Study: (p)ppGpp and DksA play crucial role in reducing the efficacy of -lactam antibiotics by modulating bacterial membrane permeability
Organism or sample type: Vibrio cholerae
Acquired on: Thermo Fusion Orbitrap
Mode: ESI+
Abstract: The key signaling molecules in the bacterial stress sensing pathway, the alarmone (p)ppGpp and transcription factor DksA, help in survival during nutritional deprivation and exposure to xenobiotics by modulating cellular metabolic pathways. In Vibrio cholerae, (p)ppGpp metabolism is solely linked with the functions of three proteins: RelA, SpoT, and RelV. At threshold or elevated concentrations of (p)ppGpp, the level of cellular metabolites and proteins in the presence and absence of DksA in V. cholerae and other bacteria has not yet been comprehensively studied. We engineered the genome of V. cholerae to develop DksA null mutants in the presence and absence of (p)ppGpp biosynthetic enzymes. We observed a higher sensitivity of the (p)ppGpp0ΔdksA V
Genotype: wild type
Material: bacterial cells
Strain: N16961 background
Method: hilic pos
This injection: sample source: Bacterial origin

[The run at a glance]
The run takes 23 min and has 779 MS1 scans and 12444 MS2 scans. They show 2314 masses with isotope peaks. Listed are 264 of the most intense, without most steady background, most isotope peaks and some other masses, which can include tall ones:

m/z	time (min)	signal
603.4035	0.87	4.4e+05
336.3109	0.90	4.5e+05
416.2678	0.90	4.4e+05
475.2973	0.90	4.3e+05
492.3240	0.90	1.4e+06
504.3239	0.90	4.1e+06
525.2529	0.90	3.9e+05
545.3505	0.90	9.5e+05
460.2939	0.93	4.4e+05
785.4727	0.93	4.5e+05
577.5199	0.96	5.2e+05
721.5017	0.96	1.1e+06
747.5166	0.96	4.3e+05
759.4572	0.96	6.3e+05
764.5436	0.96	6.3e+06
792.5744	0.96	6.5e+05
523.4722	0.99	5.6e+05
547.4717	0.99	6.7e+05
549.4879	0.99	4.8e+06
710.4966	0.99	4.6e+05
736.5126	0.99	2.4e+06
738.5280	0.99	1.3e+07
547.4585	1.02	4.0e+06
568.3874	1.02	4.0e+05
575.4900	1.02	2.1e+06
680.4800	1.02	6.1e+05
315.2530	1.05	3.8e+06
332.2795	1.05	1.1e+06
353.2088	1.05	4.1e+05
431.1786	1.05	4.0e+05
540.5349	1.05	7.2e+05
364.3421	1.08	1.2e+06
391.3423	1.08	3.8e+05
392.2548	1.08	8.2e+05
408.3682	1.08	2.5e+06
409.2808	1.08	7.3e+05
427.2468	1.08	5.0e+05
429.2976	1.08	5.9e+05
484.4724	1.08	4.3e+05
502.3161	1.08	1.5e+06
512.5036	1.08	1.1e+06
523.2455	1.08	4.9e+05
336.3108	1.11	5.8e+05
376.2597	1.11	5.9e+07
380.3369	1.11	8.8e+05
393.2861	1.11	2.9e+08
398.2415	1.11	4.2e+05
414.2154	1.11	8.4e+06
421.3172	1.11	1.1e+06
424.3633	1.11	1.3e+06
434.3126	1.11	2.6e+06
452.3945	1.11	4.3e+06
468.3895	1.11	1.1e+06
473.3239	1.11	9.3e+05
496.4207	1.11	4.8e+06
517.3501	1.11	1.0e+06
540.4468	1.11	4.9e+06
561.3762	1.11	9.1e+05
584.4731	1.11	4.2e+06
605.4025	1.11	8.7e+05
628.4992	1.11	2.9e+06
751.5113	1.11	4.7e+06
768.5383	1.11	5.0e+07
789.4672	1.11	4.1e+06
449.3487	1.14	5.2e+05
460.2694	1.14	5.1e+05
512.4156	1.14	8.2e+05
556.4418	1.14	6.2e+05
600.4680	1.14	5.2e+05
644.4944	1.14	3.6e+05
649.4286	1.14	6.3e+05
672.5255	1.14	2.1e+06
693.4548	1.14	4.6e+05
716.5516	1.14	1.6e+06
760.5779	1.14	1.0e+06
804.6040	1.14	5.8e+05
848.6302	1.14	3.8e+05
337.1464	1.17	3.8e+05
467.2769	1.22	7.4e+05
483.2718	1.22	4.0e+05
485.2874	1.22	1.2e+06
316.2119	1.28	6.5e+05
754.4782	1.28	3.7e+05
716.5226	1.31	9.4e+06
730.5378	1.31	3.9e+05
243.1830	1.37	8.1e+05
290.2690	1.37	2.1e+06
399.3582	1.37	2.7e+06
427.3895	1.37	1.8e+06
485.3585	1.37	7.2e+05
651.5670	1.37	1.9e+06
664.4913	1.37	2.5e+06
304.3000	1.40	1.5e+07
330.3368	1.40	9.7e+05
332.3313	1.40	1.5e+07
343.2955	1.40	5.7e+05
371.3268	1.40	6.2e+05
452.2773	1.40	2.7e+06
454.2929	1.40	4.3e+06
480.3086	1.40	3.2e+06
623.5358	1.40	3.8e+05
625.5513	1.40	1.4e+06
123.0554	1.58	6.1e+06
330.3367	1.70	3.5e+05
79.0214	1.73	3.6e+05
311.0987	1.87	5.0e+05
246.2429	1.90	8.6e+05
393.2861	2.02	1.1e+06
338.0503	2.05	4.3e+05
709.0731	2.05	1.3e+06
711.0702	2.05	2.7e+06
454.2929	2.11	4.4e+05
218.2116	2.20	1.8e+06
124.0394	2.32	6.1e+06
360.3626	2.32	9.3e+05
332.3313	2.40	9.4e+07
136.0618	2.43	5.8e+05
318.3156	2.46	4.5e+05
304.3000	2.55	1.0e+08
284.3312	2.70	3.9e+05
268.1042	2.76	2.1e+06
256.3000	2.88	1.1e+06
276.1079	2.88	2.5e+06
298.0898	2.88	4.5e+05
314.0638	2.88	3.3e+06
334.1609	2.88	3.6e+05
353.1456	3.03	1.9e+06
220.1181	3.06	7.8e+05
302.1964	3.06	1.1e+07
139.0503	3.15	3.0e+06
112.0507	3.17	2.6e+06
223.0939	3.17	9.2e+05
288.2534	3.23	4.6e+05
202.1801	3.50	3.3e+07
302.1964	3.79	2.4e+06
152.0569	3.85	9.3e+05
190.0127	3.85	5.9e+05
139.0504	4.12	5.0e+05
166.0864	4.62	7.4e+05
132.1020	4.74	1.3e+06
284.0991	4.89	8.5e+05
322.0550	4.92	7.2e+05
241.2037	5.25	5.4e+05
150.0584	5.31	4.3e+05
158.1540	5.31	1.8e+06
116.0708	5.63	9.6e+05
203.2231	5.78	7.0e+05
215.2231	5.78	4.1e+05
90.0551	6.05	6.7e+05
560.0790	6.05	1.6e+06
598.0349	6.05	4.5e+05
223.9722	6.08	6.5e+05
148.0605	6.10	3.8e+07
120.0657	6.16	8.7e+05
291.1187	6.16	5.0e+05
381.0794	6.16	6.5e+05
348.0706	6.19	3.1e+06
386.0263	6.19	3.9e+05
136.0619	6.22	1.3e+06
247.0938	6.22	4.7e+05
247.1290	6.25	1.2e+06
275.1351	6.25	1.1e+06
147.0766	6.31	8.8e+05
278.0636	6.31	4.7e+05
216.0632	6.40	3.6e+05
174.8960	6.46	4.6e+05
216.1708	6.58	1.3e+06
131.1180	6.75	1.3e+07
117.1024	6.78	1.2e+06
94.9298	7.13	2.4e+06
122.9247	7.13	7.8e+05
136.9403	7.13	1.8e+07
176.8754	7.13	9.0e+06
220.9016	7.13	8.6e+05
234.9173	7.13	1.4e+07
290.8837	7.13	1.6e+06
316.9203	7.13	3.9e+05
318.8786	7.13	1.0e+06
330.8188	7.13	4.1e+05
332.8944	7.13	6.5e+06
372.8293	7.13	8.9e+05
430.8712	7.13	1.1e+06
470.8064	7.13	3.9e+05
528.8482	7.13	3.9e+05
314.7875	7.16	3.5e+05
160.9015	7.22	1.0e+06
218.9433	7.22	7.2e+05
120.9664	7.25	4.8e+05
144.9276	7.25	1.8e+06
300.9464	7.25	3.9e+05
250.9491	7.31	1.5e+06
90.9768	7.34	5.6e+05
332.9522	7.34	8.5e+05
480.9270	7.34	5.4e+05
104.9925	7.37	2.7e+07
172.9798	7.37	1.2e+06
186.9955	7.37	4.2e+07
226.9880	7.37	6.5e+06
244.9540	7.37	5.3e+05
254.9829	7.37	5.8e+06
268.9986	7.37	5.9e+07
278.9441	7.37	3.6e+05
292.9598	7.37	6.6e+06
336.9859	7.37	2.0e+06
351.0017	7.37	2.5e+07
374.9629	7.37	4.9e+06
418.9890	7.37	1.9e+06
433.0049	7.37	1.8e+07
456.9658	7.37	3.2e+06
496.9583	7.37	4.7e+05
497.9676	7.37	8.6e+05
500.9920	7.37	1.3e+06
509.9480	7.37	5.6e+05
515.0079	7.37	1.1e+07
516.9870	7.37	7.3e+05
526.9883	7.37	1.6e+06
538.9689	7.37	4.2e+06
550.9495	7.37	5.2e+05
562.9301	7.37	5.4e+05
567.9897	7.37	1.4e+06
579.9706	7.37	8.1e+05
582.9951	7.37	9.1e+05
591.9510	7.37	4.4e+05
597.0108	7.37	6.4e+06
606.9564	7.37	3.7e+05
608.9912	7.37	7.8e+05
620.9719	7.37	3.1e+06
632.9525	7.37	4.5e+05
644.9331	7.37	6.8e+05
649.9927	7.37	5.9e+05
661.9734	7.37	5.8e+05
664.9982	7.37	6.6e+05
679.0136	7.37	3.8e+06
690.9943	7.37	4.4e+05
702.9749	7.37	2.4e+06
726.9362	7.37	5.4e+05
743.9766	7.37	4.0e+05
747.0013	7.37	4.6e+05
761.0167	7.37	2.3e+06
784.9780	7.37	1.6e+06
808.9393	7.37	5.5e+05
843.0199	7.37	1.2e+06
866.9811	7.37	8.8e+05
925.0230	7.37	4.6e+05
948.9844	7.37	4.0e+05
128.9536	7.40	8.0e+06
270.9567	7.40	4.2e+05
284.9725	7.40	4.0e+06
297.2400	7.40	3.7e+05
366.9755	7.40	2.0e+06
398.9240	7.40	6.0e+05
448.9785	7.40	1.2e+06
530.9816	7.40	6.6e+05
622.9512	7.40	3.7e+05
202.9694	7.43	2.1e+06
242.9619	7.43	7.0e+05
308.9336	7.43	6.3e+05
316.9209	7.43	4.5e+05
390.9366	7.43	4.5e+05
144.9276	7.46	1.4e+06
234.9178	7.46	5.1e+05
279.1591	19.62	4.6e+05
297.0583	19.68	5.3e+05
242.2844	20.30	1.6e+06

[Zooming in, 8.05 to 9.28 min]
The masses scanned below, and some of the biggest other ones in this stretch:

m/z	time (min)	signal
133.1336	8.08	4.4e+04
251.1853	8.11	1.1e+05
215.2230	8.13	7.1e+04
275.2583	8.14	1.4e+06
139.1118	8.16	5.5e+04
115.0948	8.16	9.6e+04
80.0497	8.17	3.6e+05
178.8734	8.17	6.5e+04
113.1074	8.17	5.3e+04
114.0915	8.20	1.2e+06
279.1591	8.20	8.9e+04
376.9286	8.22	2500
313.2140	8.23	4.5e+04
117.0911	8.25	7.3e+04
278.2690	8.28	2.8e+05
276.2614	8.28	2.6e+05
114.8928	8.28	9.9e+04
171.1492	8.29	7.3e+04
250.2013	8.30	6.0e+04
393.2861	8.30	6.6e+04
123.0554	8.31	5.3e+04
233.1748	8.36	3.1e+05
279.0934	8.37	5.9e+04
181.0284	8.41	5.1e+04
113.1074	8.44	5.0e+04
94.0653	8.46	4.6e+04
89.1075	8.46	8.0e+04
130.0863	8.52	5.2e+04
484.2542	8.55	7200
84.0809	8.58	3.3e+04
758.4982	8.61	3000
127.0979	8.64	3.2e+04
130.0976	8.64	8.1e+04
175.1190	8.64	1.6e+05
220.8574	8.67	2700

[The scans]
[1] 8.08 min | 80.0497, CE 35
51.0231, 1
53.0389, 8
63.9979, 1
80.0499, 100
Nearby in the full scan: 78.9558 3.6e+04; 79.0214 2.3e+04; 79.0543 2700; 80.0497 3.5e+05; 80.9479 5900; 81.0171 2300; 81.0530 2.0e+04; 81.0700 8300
Peaks explained: 53.0389 C4H5+, 51.0231 C4H3+. Composition C5H6N+; not identified further. Estimated probability 1.00.

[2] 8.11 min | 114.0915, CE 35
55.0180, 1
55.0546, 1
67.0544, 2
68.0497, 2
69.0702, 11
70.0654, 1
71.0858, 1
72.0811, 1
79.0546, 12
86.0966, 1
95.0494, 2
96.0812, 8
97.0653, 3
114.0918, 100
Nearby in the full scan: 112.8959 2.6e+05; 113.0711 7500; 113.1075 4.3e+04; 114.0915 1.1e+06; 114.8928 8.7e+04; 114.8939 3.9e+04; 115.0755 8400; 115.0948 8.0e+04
Fragment formulas: 96.0812 C6H10N+, 79.0546 C6H7+, 69.0702 C5H9+. Composition C6H12NO+; not identified further. Estimated probability 1.00.

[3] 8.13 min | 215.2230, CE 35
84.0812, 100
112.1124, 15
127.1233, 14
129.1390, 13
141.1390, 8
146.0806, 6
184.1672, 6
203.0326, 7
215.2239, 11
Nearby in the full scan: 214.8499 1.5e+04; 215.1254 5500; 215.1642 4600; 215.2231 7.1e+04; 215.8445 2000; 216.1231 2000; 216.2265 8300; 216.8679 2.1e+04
Peaks explained: 129.1390 C7H17N2+, 127.1233 C7H15N2+, 112.1124 C7H14N+, 84.0812 C5H10N+. Likely formula C11H26N4 ([M+H]+, ion C11H27N4+). Estimated probability 0.96. Class: Organonitrogen compounds.
Candidates for C11H26N4 [M+H]+, with the chance of each: C=NCCCNCCCCNCCCN: 0.23; 1,4,8,12-tetrazacyclopentadecane, C1CNCCCNCCNCCCNC1: 0.06; 1,4,7,11-tetrazacyclopentadecane, C1CCNCCNCCNCCCNC1: 0.04; other: 0.67

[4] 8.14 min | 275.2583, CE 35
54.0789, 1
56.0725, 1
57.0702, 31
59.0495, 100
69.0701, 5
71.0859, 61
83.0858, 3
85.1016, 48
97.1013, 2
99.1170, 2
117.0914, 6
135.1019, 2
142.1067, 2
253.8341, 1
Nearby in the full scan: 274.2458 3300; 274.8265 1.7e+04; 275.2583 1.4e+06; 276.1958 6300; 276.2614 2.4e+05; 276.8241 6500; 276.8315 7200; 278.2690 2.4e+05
Fragments: 85.1016 C6H13+, 71.0859 C5H11+, 59.0495 C3H7O+. Likely formula C16H34O3 ([M+H]+, ion C16H35O3+). Estimated probability 0.99.
Candidates for C16H34O3 [M+H]+, with the chance of each: 1-(1-decoxypropan-2-yloxy)propan-2-ol, CCCCCCCCCCOCC(C)OCC(C)O: 0.11; CC(C)CCCC(C)CCOCC(C)OCC(C)O (in silico): 0.08; other: 0.81

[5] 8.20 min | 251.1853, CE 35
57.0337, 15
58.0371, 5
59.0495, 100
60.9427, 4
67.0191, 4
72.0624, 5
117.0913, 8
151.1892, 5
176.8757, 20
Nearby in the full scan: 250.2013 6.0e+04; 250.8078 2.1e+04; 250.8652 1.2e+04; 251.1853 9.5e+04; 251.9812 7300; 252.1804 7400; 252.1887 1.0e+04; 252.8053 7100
Peaks explained: 117.0913 C6H13O2+, 59.0495 C3H7O+, 57.0337 C3H5O+. [M+H]+ of C12H26O5; best candidate, uncertain: Tetrapropylene glycol, CC(O)COC(C)COC(C)COC(C)CO. Estimated probability 0.53. Class: Organooxygen compounds.
Candidates for C12H26O5 [M+H]+, with the chance of each: Tetrapropylene glycol, CC(O)COC(C)COC(C)COC(C)CO: 0.53; CC(O)COC(C)COCC(C)OCC(C)O: 0.06; 1-[2-[2-(2-hydroxypropoxy)propoxy]propoxy]propan-2-ol, CC(O)COCC(C)OCC(C)OCC(C)O: 0.05; CC(O)COCC(C)OC(C)COCC(C)O: 0.05; 3-[3-[3-(3-hydroxypropoxy)propoxy]propoxy]propan-1-ol, OCCCOCCCOCCCOCCCO: 0.05; other: 0.26

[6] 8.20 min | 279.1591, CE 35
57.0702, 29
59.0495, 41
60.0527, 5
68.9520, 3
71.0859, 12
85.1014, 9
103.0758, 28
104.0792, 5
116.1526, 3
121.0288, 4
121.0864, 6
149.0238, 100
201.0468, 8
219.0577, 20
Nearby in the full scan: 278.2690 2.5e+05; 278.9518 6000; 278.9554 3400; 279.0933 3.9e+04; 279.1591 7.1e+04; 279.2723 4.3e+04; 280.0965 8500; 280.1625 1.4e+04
Fragment formulas: 149.0238 C8H5O3+, 59.0495 C3H7O+, 57.0702 C4H9+. Likely formula C16H22O4 ([M+H]+, ion C16H23O4+). Estimated probability 0.80. The spectrum may be mixed.
Candidates for C16H22O4 [M+H]+, with the chance of each: Octyl hydrogen phthalate, CCCCCCCCOC(=O)c1ccccc1C(=O)O: 0.21; Diisobutyl phthalate, CC(C)COC(=O)c1ccccc1C(=O)OCC(C)C: 0.10; Dibutyl phthalate, CCCCOC(=O)c1ccccc1C(=O)OCCCC: 0.07; other: 0.62

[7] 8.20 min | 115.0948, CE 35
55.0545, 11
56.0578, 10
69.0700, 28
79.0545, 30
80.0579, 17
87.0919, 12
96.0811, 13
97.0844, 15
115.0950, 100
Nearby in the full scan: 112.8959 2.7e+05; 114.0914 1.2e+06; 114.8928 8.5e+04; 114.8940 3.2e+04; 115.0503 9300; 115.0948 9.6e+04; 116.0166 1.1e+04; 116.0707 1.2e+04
[M+H]+ of C6H11NO; best candidate, uncertain: Caprolactam, OC1=NCCCCC1. What was isolated is the M+1 isotope of that ion. Estimated probability 0.68. The spectrum may be mixed.

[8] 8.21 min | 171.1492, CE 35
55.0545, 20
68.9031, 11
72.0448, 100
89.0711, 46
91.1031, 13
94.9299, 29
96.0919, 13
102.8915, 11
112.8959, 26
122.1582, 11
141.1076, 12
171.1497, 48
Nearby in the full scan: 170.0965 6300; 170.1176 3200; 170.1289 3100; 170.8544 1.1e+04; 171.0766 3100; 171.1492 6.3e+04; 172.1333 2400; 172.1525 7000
Likely formula C9H18N2O ([M+H]+, ion C9H19N2O+). This scan alone may not settle the call. Estimated probability 0.89.
Candidates for C9H18N2O [M+H]+, with the chance of each: 3-Cyclohexyl-1,1-dimethylurea, CN(C)C(=O)NC1CCCCC1: 0.35; other: 0.65

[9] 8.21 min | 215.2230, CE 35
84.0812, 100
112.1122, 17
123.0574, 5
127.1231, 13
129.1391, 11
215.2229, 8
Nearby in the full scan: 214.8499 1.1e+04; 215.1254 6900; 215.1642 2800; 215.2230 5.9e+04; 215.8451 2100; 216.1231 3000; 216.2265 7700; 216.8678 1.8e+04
Assigned product ions: 129.1391 C7H17N2+, 127.1231 C7H15N2+, 112.1122 C7H14N+, 84.0812 C5H10N+. Likely formula C11H26N4 ([M+H]+, ion C11H27N4+). Estimated probability 0.89. Class: Organonitrogen compounds.

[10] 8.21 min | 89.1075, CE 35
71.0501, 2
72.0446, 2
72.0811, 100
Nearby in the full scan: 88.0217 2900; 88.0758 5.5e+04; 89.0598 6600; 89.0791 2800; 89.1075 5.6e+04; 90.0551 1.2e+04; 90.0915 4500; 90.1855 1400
Likely formula C4H12N2 ([M+H]+, ion C4H13N2+). Estimated probability 0.86.
Candidates for C4H12N2 [M+H]+, with the chance of each: Putrescine, NCCCCN: 0.37; 1,1-Dimethylethylenediamine, CN(C)CCN: 0.05; N-Ethylethylenediamine, CCNCCN: 0.03; other: 0.55

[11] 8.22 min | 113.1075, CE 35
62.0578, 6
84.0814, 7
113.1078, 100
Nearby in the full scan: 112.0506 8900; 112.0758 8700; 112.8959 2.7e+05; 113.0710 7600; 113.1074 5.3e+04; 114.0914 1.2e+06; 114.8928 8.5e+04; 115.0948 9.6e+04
Composition C6H13N2+; not identified further. This scan alone may not settle the call. Estimated probability 0.97. The spectrum may be mixed.
Candidates, with the chance of each: 2-ethyl-2-methyl-1,5-dihydroimidazole, CCC1(C)N=CCN1 as [M+H]+: 0.09; N-acetylputrescine, CC(=O)NCCCCN as [M+H-H2O]+: 0.05; 1-N'-but-3-en-2-ylethene-1,1-diamine, C=CC(C)NC(=C)N as [M+H]+: 0.03; other: 0.83

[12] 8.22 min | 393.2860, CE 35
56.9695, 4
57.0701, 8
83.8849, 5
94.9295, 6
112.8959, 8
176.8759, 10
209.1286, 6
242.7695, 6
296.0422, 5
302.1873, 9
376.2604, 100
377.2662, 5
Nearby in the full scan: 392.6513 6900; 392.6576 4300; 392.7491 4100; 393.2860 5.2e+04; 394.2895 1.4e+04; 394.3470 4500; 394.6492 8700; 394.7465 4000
[M+NH4]+ of C21H33N3O3; best candidate, uncertain: CC(C)(C)C(=O)Nc1cc(NC(=O)C(C)(C)C)cc(NC(=O)C(C)(C)C)c1. This scan alone may not settle the call. Estimated probability 0.55.
Candidates for C21H33N3O3 [M+NH4]+, with the chance of each: CC(C)(C)C(=O)Nc1cc(NC(=O)C(C)(C)C)cc(NC(=O)C(C)(C)C)c1: 0.55; other: 0.45

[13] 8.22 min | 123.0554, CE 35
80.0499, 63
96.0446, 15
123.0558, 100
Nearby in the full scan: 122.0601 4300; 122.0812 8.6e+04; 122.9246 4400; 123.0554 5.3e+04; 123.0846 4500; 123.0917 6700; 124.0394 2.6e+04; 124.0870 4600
Peaks explained: 96.0446 C5H6NO+, 80.0499 C5H6N+. [M+H]+ of C6H6N2O; a weak lead is Nicotinamide, NC(=O)c1cccnc1 or something close to it. Estimated probability 0.62.
Candidates for C6H6N2O [M+H]+, with the chance of each: Nicotinamide, NC(=O)c1cccnc1: 0.44; Isonicotinamide, NC(=O)c1ccncc1: 0.08; other: 0.48

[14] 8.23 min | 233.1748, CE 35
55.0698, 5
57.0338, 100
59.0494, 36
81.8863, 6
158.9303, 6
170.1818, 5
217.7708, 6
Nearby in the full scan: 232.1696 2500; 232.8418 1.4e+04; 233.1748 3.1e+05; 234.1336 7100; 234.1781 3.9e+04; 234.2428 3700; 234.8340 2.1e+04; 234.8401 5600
Assigned ions: 59.0494 C3H7O+, 57.0338 C3H5O+. Ion formula probably C12H25O4+. Estimated probability 0.89.
Candidates, with the chance of each: Tetrapropylene glycol, CC(O)COC(C)COC(C)COC(C)CO as [M+H-H2O]+: 0.05; 3-[3-(3-prop-2-enoxypropoxy)propoxy]propan-1-ol, C=CCOCCCOCCCOCCCO as [M+H]+: 0.04; CC=COC(C)COCC(C)OCC(C)O as [M+H]+ (in silico): 0.03; other: 0.88

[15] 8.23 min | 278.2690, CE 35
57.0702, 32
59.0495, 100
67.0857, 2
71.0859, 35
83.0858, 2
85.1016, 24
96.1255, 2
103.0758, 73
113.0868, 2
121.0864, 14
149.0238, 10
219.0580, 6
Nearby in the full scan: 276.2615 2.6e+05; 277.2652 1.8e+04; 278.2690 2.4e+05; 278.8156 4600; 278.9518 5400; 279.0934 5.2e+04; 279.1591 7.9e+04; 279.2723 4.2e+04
[M+NH4]+ of C15H32O3; a weak lead is 1-[2-(2-methoxyethoxy)ethoxy]decane, CCCCCCCCCCOCCOCCOC or something close to it. Estimated probability 0.52.

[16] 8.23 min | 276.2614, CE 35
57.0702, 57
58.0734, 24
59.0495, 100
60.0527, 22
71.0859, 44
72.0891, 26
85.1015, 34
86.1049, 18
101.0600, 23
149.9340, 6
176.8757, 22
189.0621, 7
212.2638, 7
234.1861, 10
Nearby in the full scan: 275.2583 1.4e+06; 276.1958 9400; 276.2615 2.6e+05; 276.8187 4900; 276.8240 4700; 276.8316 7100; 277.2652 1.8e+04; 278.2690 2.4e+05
Likely formula C16H34O3 ([M+H]+, ion C16H35O3+). What was isolated is the M+1 isotope of that ion. Estimated probability 0.92.

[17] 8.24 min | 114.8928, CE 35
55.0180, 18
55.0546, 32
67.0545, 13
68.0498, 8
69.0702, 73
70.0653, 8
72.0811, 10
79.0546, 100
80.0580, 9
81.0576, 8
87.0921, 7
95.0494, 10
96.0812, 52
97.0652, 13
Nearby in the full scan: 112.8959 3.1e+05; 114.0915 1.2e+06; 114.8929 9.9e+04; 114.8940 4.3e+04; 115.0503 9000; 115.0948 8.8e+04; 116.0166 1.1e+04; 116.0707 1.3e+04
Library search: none. No formula scored well. The spectrum may be mixed.

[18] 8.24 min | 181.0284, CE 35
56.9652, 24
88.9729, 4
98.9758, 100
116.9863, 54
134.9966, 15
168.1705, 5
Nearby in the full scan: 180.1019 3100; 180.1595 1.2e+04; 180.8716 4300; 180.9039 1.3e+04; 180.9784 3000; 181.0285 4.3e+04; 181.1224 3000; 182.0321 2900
Reads as inorganic or metal-containing ion. Estimated probability 0.80.

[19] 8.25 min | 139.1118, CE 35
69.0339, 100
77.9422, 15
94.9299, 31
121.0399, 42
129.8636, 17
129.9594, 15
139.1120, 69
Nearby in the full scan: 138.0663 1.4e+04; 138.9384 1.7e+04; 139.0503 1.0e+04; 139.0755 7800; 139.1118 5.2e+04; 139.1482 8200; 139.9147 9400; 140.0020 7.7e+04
Likely formula C9H14O ([M+H]+, ion C9H15O+). The spectrum may be mixed.

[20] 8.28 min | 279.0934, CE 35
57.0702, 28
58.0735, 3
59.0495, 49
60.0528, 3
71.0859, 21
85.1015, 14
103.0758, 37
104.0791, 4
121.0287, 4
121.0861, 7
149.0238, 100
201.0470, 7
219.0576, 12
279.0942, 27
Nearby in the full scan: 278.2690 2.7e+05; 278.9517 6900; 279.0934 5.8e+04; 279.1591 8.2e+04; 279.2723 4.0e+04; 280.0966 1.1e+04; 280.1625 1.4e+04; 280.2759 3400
Ion formula probably C18H16OP+. Much of the strong signal is not assigned to this ion. The spectrum may be mixed.

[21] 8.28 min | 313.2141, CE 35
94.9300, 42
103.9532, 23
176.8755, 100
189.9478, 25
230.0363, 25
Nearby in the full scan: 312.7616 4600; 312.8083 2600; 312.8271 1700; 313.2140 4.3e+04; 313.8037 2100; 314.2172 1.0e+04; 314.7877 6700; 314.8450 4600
Composition C16H34KO3+; not identified further. Another ion of the same compound would help confirm this. Much of the strong signal is not assigned to this ion.

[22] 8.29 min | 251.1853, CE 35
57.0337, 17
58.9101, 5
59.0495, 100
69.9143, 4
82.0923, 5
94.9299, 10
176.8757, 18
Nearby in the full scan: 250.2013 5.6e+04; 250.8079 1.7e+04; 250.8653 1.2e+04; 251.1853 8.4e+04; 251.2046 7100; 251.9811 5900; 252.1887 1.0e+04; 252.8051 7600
Assigned product ions: 59.0495 C3H7O+, 57.0337 C3H5O+. [M+H]+ of C12H26O5; best candidate, uncertain: Tetrapropylene glycol, CC(O)COC(C)COC(C)COC(C)CO. Estimated probability 0.52.
Candidates for C12H26O5 [M+H]+, with the chance of each: Tetrapropylene glycol, CC(O)COC(C)COC(C)COC(C)CO: 0.52; CC(O)COC(C)COCC(C)OCC(C)O: 0.06; 1-[2-[2-(2-hydroxypropoxy)propoxy]propoxy]propan-2-ol, CC(O)COCC(C)OCC(C)OCC(C)O: 0.05; CC(O)COCC(C)OC(C)COCC(C)O: 0.05; 3-[3-[3-(3-hydroxypropoxy)propoxy]propoxy]propan-1-ol, OCCCOCCCOCCCOCCCO: 0.05; other: 0.27

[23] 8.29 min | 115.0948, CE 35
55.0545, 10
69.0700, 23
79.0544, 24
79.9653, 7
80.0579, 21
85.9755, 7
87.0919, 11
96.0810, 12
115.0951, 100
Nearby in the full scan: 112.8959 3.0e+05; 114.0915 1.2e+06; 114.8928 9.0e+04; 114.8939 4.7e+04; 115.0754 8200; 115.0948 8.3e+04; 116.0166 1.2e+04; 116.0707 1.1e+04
[M+H]+ of C6H11NO; best candidate, uncertain: Caprolactam, OC1=NCCCCC1. What was isolated is the M+1 isotope of that ion. Estimated probability 0.68. The spectrum may be mixed.

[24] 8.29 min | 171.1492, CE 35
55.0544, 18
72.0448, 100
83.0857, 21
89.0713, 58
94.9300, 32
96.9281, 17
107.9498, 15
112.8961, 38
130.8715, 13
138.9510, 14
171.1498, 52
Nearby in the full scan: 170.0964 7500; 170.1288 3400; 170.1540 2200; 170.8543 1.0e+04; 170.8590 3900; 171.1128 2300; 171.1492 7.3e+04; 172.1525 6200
Fragments: 89.0713 C3H9N2O+, 72.0448 C3H6NO+. [M+H]+ of C9H18N2O; best candidate, uncertain: 3-Cyclohexyl-1,1-dimethylurea, CN(C)C(=O)NC1CCCCC1. Estimated probability 0.60.
Candidates for C9H18N2O [M+H]+, with the chance of each: 3-Cyclohexyl-1,1-dimethylurea, CN(C)C(=O)NC1CCCCC1: 0.60; N,N,4,4,6-pentamethyl-5,6-dihydro-1,3-oxazin-2-amine, CC1CC(C)(C)N=C(N(C)C)O1: 0.05; other: 0.35

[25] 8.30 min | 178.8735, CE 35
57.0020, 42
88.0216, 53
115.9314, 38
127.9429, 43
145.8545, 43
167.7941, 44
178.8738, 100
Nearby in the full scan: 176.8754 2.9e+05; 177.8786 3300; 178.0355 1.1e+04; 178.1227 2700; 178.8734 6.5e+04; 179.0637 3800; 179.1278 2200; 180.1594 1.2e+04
Reads as inorganic or metal-containing ion. Estimated probability 0.65.

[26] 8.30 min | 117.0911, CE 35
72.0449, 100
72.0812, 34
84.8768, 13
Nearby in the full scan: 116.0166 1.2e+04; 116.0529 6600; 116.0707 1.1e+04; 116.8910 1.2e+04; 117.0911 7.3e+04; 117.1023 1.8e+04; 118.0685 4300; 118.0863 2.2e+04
Likely formula C6H12O2 ([M+H]+, ion C6H13O2+). Much of the strong signal is not assigned to this ion.

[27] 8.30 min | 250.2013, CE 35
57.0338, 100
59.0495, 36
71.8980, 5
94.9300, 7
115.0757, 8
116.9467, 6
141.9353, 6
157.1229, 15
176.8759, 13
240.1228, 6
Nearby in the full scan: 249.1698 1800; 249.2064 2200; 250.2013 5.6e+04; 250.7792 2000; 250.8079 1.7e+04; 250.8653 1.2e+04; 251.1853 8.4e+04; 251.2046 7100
Fragments: 157.1229 C9H17O2+, 115.0757 C6H11O2+, 59.0495 C3H7O+, 57.0338 C3H5O+. Ion formula probably C12H28NO4+. Estimated probability 0.67.
Candidates for C12H24O4 [M+NH4]+, with the chance of each: C=CCOCC(C)OCC(C)OCC(C)O: 0.31; 2-[2-(2-prop-2-enoxypropoxy)propoxy]propan-1-ol, C=CCOC(C)COC(C)COC(C)CO: 0.05; other: 0.64

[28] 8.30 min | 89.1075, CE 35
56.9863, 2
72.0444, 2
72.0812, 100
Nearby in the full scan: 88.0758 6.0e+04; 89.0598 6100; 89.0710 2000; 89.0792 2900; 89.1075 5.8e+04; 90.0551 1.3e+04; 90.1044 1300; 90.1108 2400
Likely formula C4H12N2 ([M+H]+, ion C4H13N2+). Estimated probability 0.87.
Candidates for C4H12N2 [M+H]+, with the chance of each: Putrescine, NCCCCN: 0.30; other: 0.70

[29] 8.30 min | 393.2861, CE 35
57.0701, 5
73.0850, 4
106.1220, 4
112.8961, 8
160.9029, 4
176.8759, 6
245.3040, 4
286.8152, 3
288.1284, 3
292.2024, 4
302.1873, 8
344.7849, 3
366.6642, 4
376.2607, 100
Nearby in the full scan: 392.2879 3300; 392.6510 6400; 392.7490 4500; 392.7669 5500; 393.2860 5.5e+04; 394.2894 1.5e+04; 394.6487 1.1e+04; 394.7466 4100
[M+NH4]+ of C21H33N3O3; best candidate, uncertain: CC(C)(C)C(=O)Nc1cc(NC(=O)C(C)(C)C)cc(NC(=O)C(C)(C)C)c1. This scan alone may not settle the call. Estimated probability 0.55.
Candidates for C21H33N3O3 [M+NH4]+, with the chance of each: CC(C)(C)C(=O)Nc1cc(NC(=O)C(C)(C)C)cc(NC(=O)C(C)(C)C)c1: 0.55; other: 0.45

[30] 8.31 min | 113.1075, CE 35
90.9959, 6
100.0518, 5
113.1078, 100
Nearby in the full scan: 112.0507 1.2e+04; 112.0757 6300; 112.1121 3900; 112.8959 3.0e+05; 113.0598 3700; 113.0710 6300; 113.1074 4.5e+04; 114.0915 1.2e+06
Composition C6H13N2+; not identified further. This scan alone may not settle the call. The spectrum may be mixed.

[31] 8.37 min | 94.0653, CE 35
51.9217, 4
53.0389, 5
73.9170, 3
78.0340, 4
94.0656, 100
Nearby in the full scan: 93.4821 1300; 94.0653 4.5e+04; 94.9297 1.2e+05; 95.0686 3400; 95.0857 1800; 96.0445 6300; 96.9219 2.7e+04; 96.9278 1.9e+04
Assigned product ions: 78.0340 C5H4N+, 53.0389 C4H5+. Composition C6H8N+; not identified further. Estimated probability 1.00.

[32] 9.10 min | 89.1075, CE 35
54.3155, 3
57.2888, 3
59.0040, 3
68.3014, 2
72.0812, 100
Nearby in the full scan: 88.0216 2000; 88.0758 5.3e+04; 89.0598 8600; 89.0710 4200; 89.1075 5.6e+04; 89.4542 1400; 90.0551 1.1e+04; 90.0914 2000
Likely Putrescine, NCCCCN (C4H12N2, [M+H]+). This scan alone may not settle the call. Estimated probability 0.83.
Candidates for C4H12N2 [M+H]+, with the chance of each: Putrescine, NCCCCN: 0.83; other: 0.17

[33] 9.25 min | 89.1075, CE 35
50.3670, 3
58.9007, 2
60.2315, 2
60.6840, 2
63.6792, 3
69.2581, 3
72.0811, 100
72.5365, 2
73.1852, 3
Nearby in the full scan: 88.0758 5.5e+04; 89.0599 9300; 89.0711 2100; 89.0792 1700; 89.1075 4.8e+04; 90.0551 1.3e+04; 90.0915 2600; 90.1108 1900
Likely Putrescine, NCCCCN (C4H12N2, [M+H]+). This scan alone may not settle the call. Estimated probability 0.89.
Candidates for C4H12N2 [M+H]+, with the chance of each: Putrescine, NCCCCN: 0.89; other: 0.11

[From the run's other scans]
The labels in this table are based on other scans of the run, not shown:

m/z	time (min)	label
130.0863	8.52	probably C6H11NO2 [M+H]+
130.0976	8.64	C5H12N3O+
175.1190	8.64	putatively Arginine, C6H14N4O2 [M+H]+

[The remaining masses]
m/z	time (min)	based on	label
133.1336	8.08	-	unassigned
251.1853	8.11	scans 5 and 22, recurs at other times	tentatively Tetrapropylene glycol, C12H26O5 [M+H]+, usually a lab contaminant (perhaps background, or a peak's tail)
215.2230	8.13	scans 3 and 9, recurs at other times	probably C11H26N4 [M+H]+ (perhaps background, or a peak's tail)
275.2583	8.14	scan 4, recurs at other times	probably C16H34O3 [M+H]+ (perhaps background, or a peak's tail)
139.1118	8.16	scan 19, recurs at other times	probably C9H14O [M+H]+ (the spectrum may be mixed) (perhaps background, or a peak's tail)
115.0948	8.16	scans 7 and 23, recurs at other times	perhaps an isotope peak of C6H12NO+ (perhaps background, or a peak's tail)
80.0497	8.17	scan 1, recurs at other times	C5H6N+ (perhaps background, or a peak's tail)
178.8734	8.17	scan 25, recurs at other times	probably an inorganic or metal-containing ion (perhaps background, or a peak's tail)
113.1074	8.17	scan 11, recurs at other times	probably C6H13N2+ (the spectrum may be mixed) (perhaps background, or a peak's tail)
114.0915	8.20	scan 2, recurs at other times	C6H12NO+ (perhaps background, or a peak's tail)
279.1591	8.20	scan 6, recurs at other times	probably C16H22O4 [M+H]+ (the spectrum may be mixed) (perhaps background, or a peak's tail)
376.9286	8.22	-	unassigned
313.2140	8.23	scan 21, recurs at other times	probably C16H34KO3+ (the spectrum may be mixed) (perhaps background, or a peak's tail)
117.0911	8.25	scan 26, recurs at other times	probably C6H12O2 [M+H]+ (the spectrum may be mixed) (perhaps background, or a peak's tail)
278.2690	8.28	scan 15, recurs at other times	tentatively 1-[2-(2-methoxyethoxy)ethoxy]decane or an isomer, C15H32O3 [M+NH4]+, usually a lab contaminant (perhaps background, or a peak's tail)
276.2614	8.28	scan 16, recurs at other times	perhaps an isotope peak of C16H35O3+ (perhaps background, or a peak's tail)
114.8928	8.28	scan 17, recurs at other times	unassigned (perhaps background, or a peak's tail)
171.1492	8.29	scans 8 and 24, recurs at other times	tentatively 3-Cyclohexyl-1,1-dimethylurea, C9H18N2O [M+H]+ (perhaps background, or a peak's tail)
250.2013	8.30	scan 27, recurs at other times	tentatively C12H28NO4+ (perhaps background, or a peak's tail)
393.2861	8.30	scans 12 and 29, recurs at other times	tentatively CC(C)(C)C(=O)Nc1cc(NC(=O)C(C)(C)C)cc(NC(=O)C(C)(C)C)c1, C21H33N3O3 [M+NH4]+, usually a lab contaminant (perhaps background, or a peak's tail)
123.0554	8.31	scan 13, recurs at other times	tentatively Nicotinamide or an isomer, C6H6N2O [M+H]+ (perhaps background, or a peak's tail)
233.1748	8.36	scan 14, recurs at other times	tentatively C12H25O4+ (perhaps background, or a peak's tail)
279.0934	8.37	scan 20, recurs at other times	tentatively C18H16OP+ (the spectrum may be mixed) (perhaps background, or a peak's tail)
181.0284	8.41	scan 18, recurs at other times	probably an inorganic or metal-containing ion (perhaps background, or a peak's tail)
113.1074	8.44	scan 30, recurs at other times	probably C6H13N2+ (the spectrum may be mixed) (perhaps background, or a peak's tail)
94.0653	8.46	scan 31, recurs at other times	C6H8N+ (perhaps background, or a peak's tail)
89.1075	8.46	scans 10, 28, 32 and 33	likely Putrescine, C4H12N2 [M+H]+
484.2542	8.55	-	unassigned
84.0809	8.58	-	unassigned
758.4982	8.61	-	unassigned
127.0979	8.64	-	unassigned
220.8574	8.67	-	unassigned